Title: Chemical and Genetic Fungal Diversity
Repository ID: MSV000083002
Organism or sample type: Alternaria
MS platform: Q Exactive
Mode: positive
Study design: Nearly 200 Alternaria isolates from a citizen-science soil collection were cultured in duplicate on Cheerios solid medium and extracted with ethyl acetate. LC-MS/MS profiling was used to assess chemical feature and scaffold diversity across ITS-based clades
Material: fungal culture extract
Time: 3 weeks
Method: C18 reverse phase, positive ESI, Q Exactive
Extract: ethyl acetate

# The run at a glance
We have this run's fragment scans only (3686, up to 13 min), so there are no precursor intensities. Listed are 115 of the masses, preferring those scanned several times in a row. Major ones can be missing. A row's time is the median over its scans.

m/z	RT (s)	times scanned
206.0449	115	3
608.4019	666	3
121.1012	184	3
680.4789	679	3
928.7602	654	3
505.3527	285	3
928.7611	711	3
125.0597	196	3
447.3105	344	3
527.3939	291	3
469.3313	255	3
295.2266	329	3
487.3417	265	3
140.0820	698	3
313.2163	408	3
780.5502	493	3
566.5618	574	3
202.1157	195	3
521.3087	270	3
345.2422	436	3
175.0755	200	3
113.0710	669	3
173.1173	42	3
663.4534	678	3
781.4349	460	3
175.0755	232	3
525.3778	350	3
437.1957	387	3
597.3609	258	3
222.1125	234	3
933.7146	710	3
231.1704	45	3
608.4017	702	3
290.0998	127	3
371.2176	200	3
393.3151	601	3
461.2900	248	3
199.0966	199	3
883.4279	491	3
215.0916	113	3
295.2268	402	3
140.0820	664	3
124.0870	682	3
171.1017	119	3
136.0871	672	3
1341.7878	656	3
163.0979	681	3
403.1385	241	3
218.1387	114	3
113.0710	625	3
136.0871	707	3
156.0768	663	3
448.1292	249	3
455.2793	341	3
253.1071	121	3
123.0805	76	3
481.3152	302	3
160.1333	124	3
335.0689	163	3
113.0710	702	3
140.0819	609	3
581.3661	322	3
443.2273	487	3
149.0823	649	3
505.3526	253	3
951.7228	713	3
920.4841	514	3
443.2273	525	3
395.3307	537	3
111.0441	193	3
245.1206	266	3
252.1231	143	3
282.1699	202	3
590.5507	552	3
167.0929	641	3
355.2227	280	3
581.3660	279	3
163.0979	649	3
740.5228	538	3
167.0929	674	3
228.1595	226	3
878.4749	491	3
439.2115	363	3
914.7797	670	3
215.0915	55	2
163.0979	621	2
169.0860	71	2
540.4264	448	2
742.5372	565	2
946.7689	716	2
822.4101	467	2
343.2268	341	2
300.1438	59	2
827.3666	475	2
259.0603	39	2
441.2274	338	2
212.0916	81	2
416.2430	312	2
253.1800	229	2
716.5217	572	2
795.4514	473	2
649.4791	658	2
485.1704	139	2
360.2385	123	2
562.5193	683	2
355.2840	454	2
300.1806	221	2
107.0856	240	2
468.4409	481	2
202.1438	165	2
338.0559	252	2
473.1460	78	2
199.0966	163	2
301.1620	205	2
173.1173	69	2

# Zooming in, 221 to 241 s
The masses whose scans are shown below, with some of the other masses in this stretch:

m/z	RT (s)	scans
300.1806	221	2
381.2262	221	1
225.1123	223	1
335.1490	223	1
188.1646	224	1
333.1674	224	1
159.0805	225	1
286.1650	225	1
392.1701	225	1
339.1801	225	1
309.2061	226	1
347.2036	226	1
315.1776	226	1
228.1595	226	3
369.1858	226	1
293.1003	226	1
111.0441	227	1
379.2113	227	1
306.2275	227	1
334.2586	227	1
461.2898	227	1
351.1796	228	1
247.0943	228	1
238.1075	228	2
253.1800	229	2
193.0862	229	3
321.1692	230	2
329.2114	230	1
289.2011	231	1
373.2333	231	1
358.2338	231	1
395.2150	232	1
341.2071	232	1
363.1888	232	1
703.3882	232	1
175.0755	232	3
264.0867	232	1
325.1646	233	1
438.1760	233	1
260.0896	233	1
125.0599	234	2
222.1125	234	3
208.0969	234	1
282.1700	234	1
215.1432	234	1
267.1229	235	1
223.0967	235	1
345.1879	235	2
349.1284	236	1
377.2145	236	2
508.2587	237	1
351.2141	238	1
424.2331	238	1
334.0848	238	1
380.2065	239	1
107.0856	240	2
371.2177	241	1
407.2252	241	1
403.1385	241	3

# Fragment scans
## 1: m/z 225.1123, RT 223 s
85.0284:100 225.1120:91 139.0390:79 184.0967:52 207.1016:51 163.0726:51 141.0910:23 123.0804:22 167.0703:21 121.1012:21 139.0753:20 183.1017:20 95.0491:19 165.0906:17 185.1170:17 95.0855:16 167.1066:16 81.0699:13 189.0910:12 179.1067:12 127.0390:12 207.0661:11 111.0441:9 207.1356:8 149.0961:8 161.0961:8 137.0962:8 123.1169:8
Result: Ion C12H17O4+, likely [M+H]+ of C12H16O4; structure open. Estimated probability 0.84.
Chance of each structure for C12H16O4 [M+H]+: Pogostone, Cc1cc(O)c(C(=O)CCC(C)C)c(=O)o1: 0.41 | 3-hexanoyl-4-hydroxy-6-methylpyran-2-one, CCCCCC(=O)c1c(O)cc(C)oc1=O: 0.23 | 4-hydroxy-6-methyl-3-(2-methylpentanoyl)pyran-2-one, CCCC(C)C(=O)c1c(O)cc(C)oc1=O: 0.04 | 5-(4-hydroxy-6-methyl-2-oxopyran-3-yl)-2-methylpentanal, Cc1cc(O)c(CCCC(C)C=O)c(=O)o1: 0.04 | not listed: 0.28
Assigned peaks: 225.1120: C12H17O4+ (precursor) | 207.1016: C12H15O3+ (H2O lost) | 189.0910: C12H13O2+ (2 H2O lost) | 183.1017: C10H15O3+ (C2H2O lost) | 179.1067: C11H15O2+ (CH2O2 lost) | 167.1066: C10H15O2+ (C2H2O2 lost) | 167.0703: C9H11O3+ (C3H6O lost) | 165.0906: C10H13O2+ (C2H4O2 lost) | 161.0961: C11H13O+ (CH2O2 + H2O lost) | 149.0961: C10H13O+ (C2H4O3 lost) | 141.0910: C8H13O2+ (C4H4O2 lost) | 139.0753: C8H11O2+ (C4H6O2 lost) | 139.0390: C7H7O3+ (C5H10O lost) | 137.0962: C9H13O+ (C3H4O3 lost) | 127.0390: C6H7O3+ (C6H10O lost) | 123.1169: C9H15+ | 123.0804: C8H11O+ | 111.0441: C6H7O2+ | 95.0855: C7H11+ | 95.0491: C6H7O+ | 85.0284: C4H5O2+ | 81.0699: C6H9+

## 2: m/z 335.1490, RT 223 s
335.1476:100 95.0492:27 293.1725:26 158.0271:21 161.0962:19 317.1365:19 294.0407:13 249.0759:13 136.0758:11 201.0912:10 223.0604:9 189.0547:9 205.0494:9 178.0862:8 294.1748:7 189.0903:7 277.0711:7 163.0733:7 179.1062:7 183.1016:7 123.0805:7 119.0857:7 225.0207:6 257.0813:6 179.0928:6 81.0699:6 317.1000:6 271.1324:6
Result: Ion C18H23O6+, likely [M+H]+ of C18H22O6; structure open. Estimated probability 0.72.
Assigned peaks: 335.1476: C18H23O6+ (precursor) | 277.0711: C14H13O6+ (C4H10 lost) | 271.1324: C17H19O3+ (CH2O2 + H2O lost) | 257.0813: C15H13O4+ | 249.0759: C13H13O5+ (C5H10O lost) | 223.0604: C11H11O5+ | 205.0494: C11H9O4+ | 201.0912: C13H13O2+ | 189.0903: C12H13O2+ | 189.0547: C11H9O3+ | 183.1016: C10H15O3+ | 179.1062: C11H15O2+ | 161.0962: C11H13O+ | 123.0805: C8H11O+ | 119.0857: C9H11+ | 95.0492: C6H7O+ | 81.0699: C6H9+

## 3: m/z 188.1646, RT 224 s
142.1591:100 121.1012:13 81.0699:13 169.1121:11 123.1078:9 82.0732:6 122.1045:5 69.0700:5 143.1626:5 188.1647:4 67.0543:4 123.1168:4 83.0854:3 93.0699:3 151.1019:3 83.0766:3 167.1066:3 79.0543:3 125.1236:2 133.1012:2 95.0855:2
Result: Ion C10H22NO2+, likely [M+H]+ of C10H21NO2; structure open. Estimated probability 1.00. Class: Carboxylic acids and derivatives.
Chance of each structure for C10H21NO2 [M+H]+: 2-Aminodecanoic acid, CCCCCCCCC(N)C(=O)O: 0.19 | not listed: 0.81
Assigned peaks: 188.1647: C10H22NO2+ (precursor) | 142.1591: C9H20N+ (CH2O2 lost) | 81.0699: C6H9+ | 69.0700: C5H9+

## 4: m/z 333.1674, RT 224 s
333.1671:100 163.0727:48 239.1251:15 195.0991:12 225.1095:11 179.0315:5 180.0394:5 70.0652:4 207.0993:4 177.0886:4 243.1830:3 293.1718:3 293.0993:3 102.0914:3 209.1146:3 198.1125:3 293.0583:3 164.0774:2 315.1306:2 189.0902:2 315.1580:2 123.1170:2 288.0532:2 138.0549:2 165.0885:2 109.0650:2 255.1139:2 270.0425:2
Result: Best ion formula, uncertain: C17H26NaO5+. Estimated probability 0.63.
Assigned peaks: 333.1671: C17H26NaO5+ (precursor) | 239.1251: C11H20NaO4+ (C6H6O lost) | 225.1095: C10H18NaO4+ | 209.1146: C10H18NaO3+ | 207.0993: C10H16NaO3+ | 195.0991: C9H16NaO3+ | 179.0315: C7H8NaO4+ | 177.0886: C9H14NaO2+ | 163.0727: C8H12NaO2+

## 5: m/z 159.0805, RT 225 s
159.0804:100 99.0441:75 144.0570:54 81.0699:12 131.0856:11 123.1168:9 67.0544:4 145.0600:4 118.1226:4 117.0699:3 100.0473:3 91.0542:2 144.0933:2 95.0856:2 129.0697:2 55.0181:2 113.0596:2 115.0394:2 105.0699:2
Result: Best ion formula, uncertain: C11H11O+.

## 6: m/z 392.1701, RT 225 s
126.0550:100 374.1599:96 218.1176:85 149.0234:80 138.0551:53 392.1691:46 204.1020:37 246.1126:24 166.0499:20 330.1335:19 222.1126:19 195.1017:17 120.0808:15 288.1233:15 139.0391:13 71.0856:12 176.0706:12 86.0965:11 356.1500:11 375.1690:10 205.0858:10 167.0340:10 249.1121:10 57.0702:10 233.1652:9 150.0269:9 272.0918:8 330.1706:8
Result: Ion C20H26NO7+, likely [M+H]+ of C20H25NO7; structure open. Estimated probability 0.71.
Assigned peaks: 392.1691: C20H26NO7+ (precursor) | 374.1599: C20H24NO6+ (H2O lost) | 356.1500: C20H22NO5+ (2 H2O lost) | 330.1706: C19H24NO4+ (CH2O3 lost) | 330.1335: C18H20NO5+ (C2H6O2 lost) | 288.1233: C16H18NO4+ | 272.0918: C15H14NO4+ | 249.1121: C14H17O4+ | 246.1126: C14H16NO3+ | 222.1126: C12H16NO3+ | 218.1176: C13H16NO2+ | 205.0858: C12H13O3+ | 204.1020: C12H14NO2+ | 195.1017: C11H15O3+ | 176.0706: C10H10NO2+ | 167.0340: C8H7O4+ | 166.0499: C8H8NO3+ | 149.0234: C8H5O3+ | 139.0391: C7H7O3+ | 138.0551: C7H8NO2+ | 126.0550: C6H8NO2+ | 120.0808: C8H10N+ | 86.0965: C5H12N+ | 71.0856: C5H11+ | 57.0702: C4H9+

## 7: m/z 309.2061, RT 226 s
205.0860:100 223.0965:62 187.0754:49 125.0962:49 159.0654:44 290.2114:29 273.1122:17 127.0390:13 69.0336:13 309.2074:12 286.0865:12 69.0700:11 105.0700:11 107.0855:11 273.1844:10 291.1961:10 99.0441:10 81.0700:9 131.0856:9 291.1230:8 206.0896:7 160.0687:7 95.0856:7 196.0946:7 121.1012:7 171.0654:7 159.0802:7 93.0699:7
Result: Best ion formula, uncertain: C18H29O4+. Estimated probability 0.83.
Assigned peaks: 309.2074: C18H29O4+ (precursor) | 291.1961: C18H27O3+ (H2O lost) | 273.1844: C18H25O2+ (2 H2O lost) | 223.0965: C12H15O4+ (C6H14 lost) | 171.0654: C8H11O4+ | 159.0802: C11H11O+ | 159.0654: C7H11O4+ | 131.0856: C10H11+ | 127.0390: C6H7O3+ | 125.0962: C8H13O+ | 107.0855: C8H11+ | 105.0700: C8H9+ | 99.0441: C5H7O2+ | 95.0856: C7H11+ | 93.0699: C7H9+ | 81.0700: C6H9+ | 69.0700: C5H9+ | 69.0336: C4H5O+

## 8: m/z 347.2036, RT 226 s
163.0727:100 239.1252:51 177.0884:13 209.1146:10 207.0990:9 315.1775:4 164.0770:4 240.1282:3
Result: Tentatively COCNc1nc(N(COC)COC)nc(N(COC)COC)n1 (C13H26N6O5, [M+H]+). Estimated probability 0.69. Class: Triazines.
Chance of each structure for C13H26N6O5 [M+H]+: COCNc1nc(N(COC)COC)nc(N(COC)COC)n1: 0.69 | not listed: 0.31
Assigned peaks: 315.1775: C12H23N6O4+ (CH4O lost) | 177.0884: C7H9N6+ | 163.0727: C6H7N6+

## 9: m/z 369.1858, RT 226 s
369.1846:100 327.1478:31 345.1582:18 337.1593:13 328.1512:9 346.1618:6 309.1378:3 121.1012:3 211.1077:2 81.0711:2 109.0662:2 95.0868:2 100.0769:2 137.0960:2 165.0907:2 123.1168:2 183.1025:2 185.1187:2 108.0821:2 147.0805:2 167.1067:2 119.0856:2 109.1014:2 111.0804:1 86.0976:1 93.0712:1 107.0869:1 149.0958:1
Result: Appears at about the same time as scan 8, and the two masses fit one molecule, C13H26N6O5, as [M+H]+ there and [M+Na]+ here. That would make the ion C13H26N6NaO5+.

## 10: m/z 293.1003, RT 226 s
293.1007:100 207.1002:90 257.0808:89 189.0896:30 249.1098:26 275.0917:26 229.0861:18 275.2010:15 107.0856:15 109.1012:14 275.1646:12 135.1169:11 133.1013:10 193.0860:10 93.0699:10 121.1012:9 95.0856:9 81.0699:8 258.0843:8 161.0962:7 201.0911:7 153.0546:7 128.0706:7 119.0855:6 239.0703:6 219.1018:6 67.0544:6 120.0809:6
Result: Best ion formula, uncertain: C13H18NaO6+. Estimated probability 0.72.
Assigned peaks: 293.1007: C13H18NaO6+ (precursor) | 249.1098: C12H18NaO4+ (CO2 lost) | 219.1018: C13H15O3+ | 207.1002: C10H16NaO3+ (C3H2O3 lost) | 201.0911: C13H13O2+ | 193.0860: C11H13O3+ | 189.0896: C10H14NaO2+ | 161.0962: C11H13O+ | 153.0546: C8H9O3+ | 135.1169: C10H15+ | 133.1013: C10H13+ | 119.0855: C9H11+ | 109.1012: C8H13+ | 107.0856: C8H11+ | 95.0856: C7H11+ | 93.0699: C7H9+ | 81.0699: C6H9+ | 67.0544: C5H7+

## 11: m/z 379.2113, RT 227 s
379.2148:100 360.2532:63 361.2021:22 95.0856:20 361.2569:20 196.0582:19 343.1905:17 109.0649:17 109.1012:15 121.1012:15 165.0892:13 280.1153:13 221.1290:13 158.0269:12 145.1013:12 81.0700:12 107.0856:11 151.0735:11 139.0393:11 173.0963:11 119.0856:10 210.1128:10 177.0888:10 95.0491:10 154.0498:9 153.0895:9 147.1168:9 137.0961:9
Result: Mass differences fit 2 H2O to 343.1905. Small ions: 154.0498 C7H8NO3+, 147.1168 C11H15+, 145.1013 C11H13+, 139.0393 C7H7O3+, 137.0961 C9H13O+, 119.0856 C9H11+, 109.1012 C8H13+, 109.0649 C7H9O+, 107.0856 C8H11+, 95.0856 C7H11+, 95.0491 C6H7O+, 81.0700 C6H9+.

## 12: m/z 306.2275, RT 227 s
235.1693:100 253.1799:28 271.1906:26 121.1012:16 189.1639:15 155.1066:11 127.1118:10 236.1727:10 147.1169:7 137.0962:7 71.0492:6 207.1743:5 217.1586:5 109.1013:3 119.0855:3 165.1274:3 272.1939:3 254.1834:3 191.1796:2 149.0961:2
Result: Ion C15H32NO5+, likely [M+NH4]+ of C15H28O5; structure open. Estimated probability 0.98.
Assigned peaks: 271.1906: C15H27O4+ (H2O + NH3 lost) | 253.1799: C15H25O3+ (2 H2O + NH3 lost) | 235.1693: C15H23O2+ | 217.1586: C15H21O+ | 207.1743: C14H23O+ | 189.1639: C14H21+ | 155.1066: C9H15O2+ | 147.1169: C11H15+ | 137.0962: C9H13O+ | 127.1118: C8H15O+ | 71.0492: C4H7O+

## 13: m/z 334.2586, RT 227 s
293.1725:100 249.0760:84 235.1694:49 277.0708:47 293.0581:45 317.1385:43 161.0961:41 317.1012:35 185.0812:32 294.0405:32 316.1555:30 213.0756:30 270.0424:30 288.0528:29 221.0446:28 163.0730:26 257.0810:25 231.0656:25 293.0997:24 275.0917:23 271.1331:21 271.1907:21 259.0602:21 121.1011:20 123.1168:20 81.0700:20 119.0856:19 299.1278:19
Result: Best ion formula, uncertain: C17H36NO5+. Another ion of the same compound would help confirm this. Much of the strong signal is not assigned to this ion.

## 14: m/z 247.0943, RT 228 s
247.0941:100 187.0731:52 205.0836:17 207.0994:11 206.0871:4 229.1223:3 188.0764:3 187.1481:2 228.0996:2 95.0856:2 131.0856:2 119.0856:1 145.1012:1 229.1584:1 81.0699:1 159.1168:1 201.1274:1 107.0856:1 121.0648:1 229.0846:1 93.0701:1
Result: Appears at about the same time as scan 1, and the two masses fit one molecule, C12H16O4, as [M+H]+ there and [M+Na]+ here. That would make the ion C12H16NaO4+.
Assigned peaks: 247.0941: C12H16NaO4+ (precursor) | 205.0836: C10H14NaO3+ (C2H2O lost) | 187.0731: C10H12NaO2+ (C2H4O2 lost)

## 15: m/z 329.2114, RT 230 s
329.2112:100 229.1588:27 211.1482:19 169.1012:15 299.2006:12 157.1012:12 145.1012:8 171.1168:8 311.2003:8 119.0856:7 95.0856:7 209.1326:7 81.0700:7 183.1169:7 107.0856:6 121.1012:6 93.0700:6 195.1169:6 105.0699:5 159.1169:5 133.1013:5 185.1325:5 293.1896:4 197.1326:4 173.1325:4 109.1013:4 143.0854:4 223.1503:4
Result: Level 3: related to the [M+H-H2O]+ ion of Gitoxigenin, CC12CCC(O)CC1CCC1C2CCC2(C)C(C3=CC(=O)OC3)C(O)CC12O, with -C2H4O (-44.0262 Da). That gives C21H29O3+. The link is tentative.
Assigned peaks: 329.2112: C21H29O3+ (precursor) | 311.2003: C21H27O2+ (H2O lost) | 293.1896: C21H25O+ (2 H2O lost) | 211.1482: C16H19+ | 209.1326: C16H17+ | 197.1326: C15H17+ | 195.1169: C15H15+ | 185.1325: C14H17+ | 183.1169: C14H15+ | 173.1325: C13H17+ | 171.1168: C13H15+ | 169.1012: C13H13+ | 159.1169: C12H15+ | 157.1012: C12H13+ | 145.1012: C11H13+ | 143.0854: C11H11+ | 133.1013: C10H13+ | 119.0856: C9H11+ | 109.1013: C8H13+ | 107.0856: C8H11+ | 105.0699: C8H9+ | 95.0856: C7H11+ | 93.0700: C7H9+ | 81.0700: C6H9+

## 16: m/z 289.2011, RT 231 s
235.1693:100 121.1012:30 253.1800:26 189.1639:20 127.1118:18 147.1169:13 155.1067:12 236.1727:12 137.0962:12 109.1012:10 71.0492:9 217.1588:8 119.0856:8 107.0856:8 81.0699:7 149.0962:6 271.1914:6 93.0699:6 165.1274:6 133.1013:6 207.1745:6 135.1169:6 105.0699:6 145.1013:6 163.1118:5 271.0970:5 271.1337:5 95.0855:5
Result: Appears at about the same time as scan 12, and together they fit one molecule, C15H28O5, as [M+NH4]+ there and [M+H]+ here. That would make the ion C15H29O5+.
Assigned peaks: 271.1914: C15H27O4+ (H2O lost) | 253.1800: C15H25O3+ (2 H2O lost) | 235.1693: C15H23O2+ (3 H2O lost) | 217.1588: C15H21O+ | 207.1745: C14H23O+ | 189.1639: C14H21+ | 155.1067: C9H15O2+ | 149.0962: C10H13O+ | 147.1169: C11H15+ | 145.1013: C11H13+ | 137.0962: C9H13O+ | 135.1169: C10H15+ | 133.1013: C10H13+ | 127.1118: C8H15O+ | 119.0856: C9H11+ | 109.1012: C8H13+ | 107.0856: C8H11+ | 105.0699: C8H9+ | 95.0855: C7H11+ | 93.0699: C7H9+ | 81.0699: C6H9+ | 71.0492: C4H7O+

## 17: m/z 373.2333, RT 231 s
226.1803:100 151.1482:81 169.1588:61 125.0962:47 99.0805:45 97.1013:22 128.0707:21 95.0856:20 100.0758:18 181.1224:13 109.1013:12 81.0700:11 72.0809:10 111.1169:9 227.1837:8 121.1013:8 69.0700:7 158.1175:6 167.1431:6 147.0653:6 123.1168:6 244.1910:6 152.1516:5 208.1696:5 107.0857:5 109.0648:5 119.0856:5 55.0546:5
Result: Best ion formula, uncertain: C18H33N2O6+. Another ion of the same compound would help confirm this. Estimated probability 0.80.
Assigned peaks: 244.1910: C13H26NO3+ | 226.1803: C13H24NO2+ | 208.1696: C13H22NO+ | 181.1224: C11H17O2+ | 169.1588: C11H21O+ | 167.1431: C11H19O+ | 158.1175: C8H16NO2+ | 151.1482: C11H19+ | 147.0653: C6H11O4+ | 128.0707: C6H10NO2+ | 125.0962: C8H13O+ | 123.1168: C9H15+ | 119.0856: C9H11+ | 111.1169: C8H15+ | 109.1013: C8H13+ | 109.0648: C7H9O+ | 107.0857: C8H11+ | 100.0758: C5H10NO+ | 99.0805: C6H11O+ | 97.1013: C7H13+ | 95.0856: C7H11+ | 81.0700: C6H9+ | 72.0809: C4H10N+ | 69.0700: C5H9+ | 55.0546: C4H7+

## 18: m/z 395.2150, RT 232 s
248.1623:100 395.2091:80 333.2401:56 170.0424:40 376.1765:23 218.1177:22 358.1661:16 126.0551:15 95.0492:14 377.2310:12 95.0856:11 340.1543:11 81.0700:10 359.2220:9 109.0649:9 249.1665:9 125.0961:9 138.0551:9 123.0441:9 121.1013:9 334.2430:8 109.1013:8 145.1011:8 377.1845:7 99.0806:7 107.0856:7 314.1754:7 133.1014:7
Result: Small ions: 145.1011 C11H13+, 138.0551 C7H8NO2+, 133.1014 C10H13+, 126.0551 C6H8NO2+, 125.0961 C8H13O+, 123.0441 C7H7O2+, 109.1013 C8H13+, 109.0649 C7H9O+, 107.0856 C8H11+, 99.0806 C6H11O+, 95.0856 C7H11+, 95.0492 C6H7O+, 81.0700 C6H9+.

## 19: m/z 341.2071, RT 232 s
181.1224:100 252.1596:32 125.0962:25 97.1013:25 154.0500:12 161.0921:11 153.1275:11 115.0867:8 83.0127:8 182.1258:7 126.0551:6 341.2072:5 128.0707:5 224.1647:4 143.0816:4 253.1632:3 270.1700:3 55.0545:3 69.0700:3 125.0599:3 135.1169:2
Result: Best ion formula, uncertain: C17H29N2O5+. Estimated probability 0.56.
Assigned peaks: 341.2072: C17H29N2O5+ (precursor) | 252.1596: C14H22NO3+ (C3H7NO2 lost) | 224.1647: C13H22NO2+ | 181.1224: C11H17O2+ | 161.0921: C6H13N2O3+ | 154.0500: C7H8NO3+ | 153.1275: C10H17O+ | 128.0707: C6H10NO2+ | 126.0551: C6H8NO2+ | 125.0962: C8H13O+ | 115.0867: C5H11N2O+ | 97.1013: C7H13+ | 83.0127: C4H3O2+

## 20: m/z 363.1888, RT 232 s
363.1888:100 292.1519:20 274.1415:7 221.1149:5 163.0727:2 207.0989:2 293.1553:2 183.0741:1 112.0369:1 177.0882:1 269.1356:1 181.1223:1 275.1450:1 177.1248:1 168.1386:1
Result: Best ion formula, uncertain: C17H28N2NaO5+. Estimated probability 0.68.
Assigned peaks: 363.1888: C17H28N2NaO5+ (precursor) | 292.1519: C14H23NNaO4+ (C3H5NO lost) | 274.1415: C14H21NNaO3+ (C3H7NO2 lost) | 269.1356: C12H22NaO5+ (C5H6N2 lost) | 221.1149: C11H18NaO3+ | 207.0989: C10H16NaO3+ | 183.0741: C6H12N2NaO3+ | 181.1223: C11H17O2+ | 177.0882: C9H14NaO2+ | 163.0727: C8H12NaO2+ | 112.0369: C3H7NNaO2+

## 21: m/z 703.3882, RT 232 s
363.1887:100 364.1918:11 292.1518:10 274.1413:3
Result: Ion C34H56N4NaO10+, likely [2M+Na]+ of C17H28N2O5; structure open. Another ion of the same compound would help confirm this. Estimated probability 0.86.
Assigned peaks: 363.1887: C17H28N2NaO5+ | 292.1518: C14H23NNaO4+

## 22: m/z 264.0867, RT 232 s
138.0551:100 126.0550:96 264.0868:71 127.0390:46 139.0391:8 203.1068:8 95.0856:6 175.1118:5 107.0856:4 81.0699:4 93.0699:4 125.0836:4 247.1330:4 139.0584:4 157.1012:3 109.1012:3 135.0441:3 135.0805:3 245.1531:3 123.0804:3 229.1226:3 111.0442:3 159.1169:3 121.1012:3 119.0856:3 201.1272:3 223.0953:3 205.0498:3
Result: Tentatively Cc1cc(O)c(Cc2c(O)cc(C)oc2=O)c(=O)[nH]1 (C13H13NO5, [M+H]+). Estimated probability 0.52.
Chance of each structure for C13H13NO5 [M+H]+: Cc1cc(O)c(Cc2c(O)cc(C)oc2=O)c(=O)[nH]1: 0.52 | not listed: 0.48
Assigned peaks: 264.0868: C13H14NO5+ (precursor) | 139.0391: C7H7O3+ | 138.0551: C7H8NO2+ | 127.0390: C6H7O3+ | 126.0550: C6H8NO2+ | 107.0856: C8H11+ | 95.0856: C7H11+ | 81.0699: C6H9+

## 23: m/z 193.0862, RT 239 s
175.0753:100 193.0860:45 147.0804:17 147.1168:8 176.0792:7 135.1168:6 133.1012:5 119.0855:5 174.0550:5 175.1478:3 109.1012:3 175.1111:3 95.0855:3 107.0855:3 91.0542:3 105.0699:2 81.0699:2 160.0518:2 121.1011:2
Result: The ion is C11H13O3+. Estimated probability 1.00.
Assigned peaks: 193.0860: C11H13O3+ (precursor) | 175.0753: C11H11O2+ (H2O lost) | 147.0804: C10H11O+ (CH2O2 lost) | 119.0855: C9H11+ (C2H2O3 lost)

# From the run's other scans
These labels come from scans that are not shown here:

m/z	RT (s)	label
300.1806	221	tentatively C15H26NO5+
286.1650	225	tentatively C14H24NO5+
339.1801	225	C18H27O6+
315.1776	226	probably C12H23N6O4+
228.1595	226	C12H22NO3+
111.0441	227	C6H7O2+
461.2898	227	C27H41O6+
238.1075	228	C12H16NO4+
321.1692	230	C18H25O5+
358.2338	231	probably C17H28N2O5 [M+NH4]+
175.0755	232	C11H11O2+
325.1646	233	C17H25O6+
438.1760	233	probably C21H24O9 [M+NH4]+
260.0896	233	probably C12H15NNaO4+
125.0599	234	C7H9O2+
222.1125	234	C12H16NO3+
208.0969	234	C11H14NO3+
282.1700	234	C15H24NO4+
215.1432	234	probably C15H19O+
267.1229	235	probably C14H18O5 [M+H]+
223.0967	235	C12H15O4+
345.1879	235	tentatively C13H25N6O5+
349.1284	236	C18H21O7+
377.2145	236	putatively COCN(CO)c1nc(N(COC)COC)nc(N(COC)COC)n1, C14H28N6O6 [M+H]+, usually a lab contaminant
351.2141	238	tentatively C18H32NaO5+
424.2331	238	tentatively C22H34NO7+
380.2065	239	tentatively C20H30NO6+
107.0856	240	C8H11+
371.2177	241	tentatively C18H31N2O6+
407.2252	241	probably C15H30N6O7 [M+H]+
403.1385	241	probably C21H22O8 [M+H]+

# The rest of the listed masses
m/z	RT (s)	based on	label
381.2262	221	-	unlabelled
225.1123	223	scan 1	probably C12H16O4 [M+H]+
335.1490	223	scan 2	probably C18H22O6 [M+H]+
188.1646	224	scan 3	probably C10H21NO2 [M+H]+
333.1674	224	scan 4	tentatively C17H26NaO5+
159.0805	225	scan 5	tentatively C11H11O+
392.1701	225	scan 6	probably C20H25NO7 [M+H]+
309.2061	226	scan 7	tentatively C18H29O4+
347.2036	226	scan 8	tentatively COCNc1nc(N(COC)COC)nc(N(COC)COC)n1, C13H26N6O5 [M+H]+, usually a lab contaminant
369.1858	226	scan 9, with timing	probably [M+Na]+ of the molecule that gives 347.2036 (tentatively COCNc1nc(N(COC)COC)nc(N(COC)COC)n1), usually a lab contaminant
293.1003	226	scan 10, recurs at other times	tentatively C13H18NaO6+ (perhaps background, or a peak's tail)
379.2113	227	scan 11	unlabelled
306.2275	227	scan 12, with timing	probably [M+NH4]+ of the molecule that gives 289.2011 (C15H28O5)
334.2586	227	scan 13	tentatively C17H36NO5+ (the spectrum may be mixed)
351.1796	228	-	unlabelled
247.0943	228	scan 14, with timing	probably [M+Na]+ of the molecule that gives 225.1123 (C12H16O4)
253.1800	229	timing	probably [M+H-2H2O]+ of the molecule that gives 289.2011 (C15H28O5)
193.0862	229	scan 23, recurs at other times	C11H13O3+ (perhaps background, or a peak's tail)
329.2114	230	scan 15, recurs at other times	C21H29O3+ (perhaps background, or a peak's tail)
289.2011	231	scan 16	probably C15H28O5 [M+H]+
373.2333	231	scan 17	tentatively C18H33N2O6+
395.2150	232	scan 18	unlabelled
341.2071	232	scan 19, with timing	probably [M+H]+ of the molecule that gives 358.2338 (C17H28N2O5)
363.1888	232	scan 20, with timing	probably [M+Na]+ of the molecule that gives 358.2338 (C17H28N2O5)
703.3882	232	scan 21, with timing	probably [2M+Na]+ of the molecule that gives 358.2338 (C17H28N2O5)
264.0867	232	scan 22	tentatively Cc1cc(O)c(Cc2c(O)cc(C)oc2=O)c(=O)[nH]1, C13H13NO5 [M+H]+
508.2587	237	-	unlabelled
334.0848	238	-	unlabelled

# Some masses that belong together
- At 223 s, 2 masses probably come from one molecule, C12H16O4: 225.1123 [M+H]+ and 247.0943 [M+Na]+.
- At 226 s, 2 masses probably come from one molecule, tentatively COCNc1nc(N(COC)COC)nc(N(COC)COC)n1 (C13H26N6O5), usually a lab contaminant: 347.2036 [M+H]+ and 369.1858 [M+Na]+.
- At 231 s, 3 masses probably come from one molecule, C15H28O5: 289.2011 [M+H]+, 306.2275 [M+NH4]+ and 253.1800 [M+H-2H2O]+.
- At 231 s, 4 masses probably come from one molecule, C17H28N2O5: 358.2338 [M+NH4]+, 341.2071 [M+H]+, 363.1888 [M+Na]+ and 703.3882 [2M+Na]+.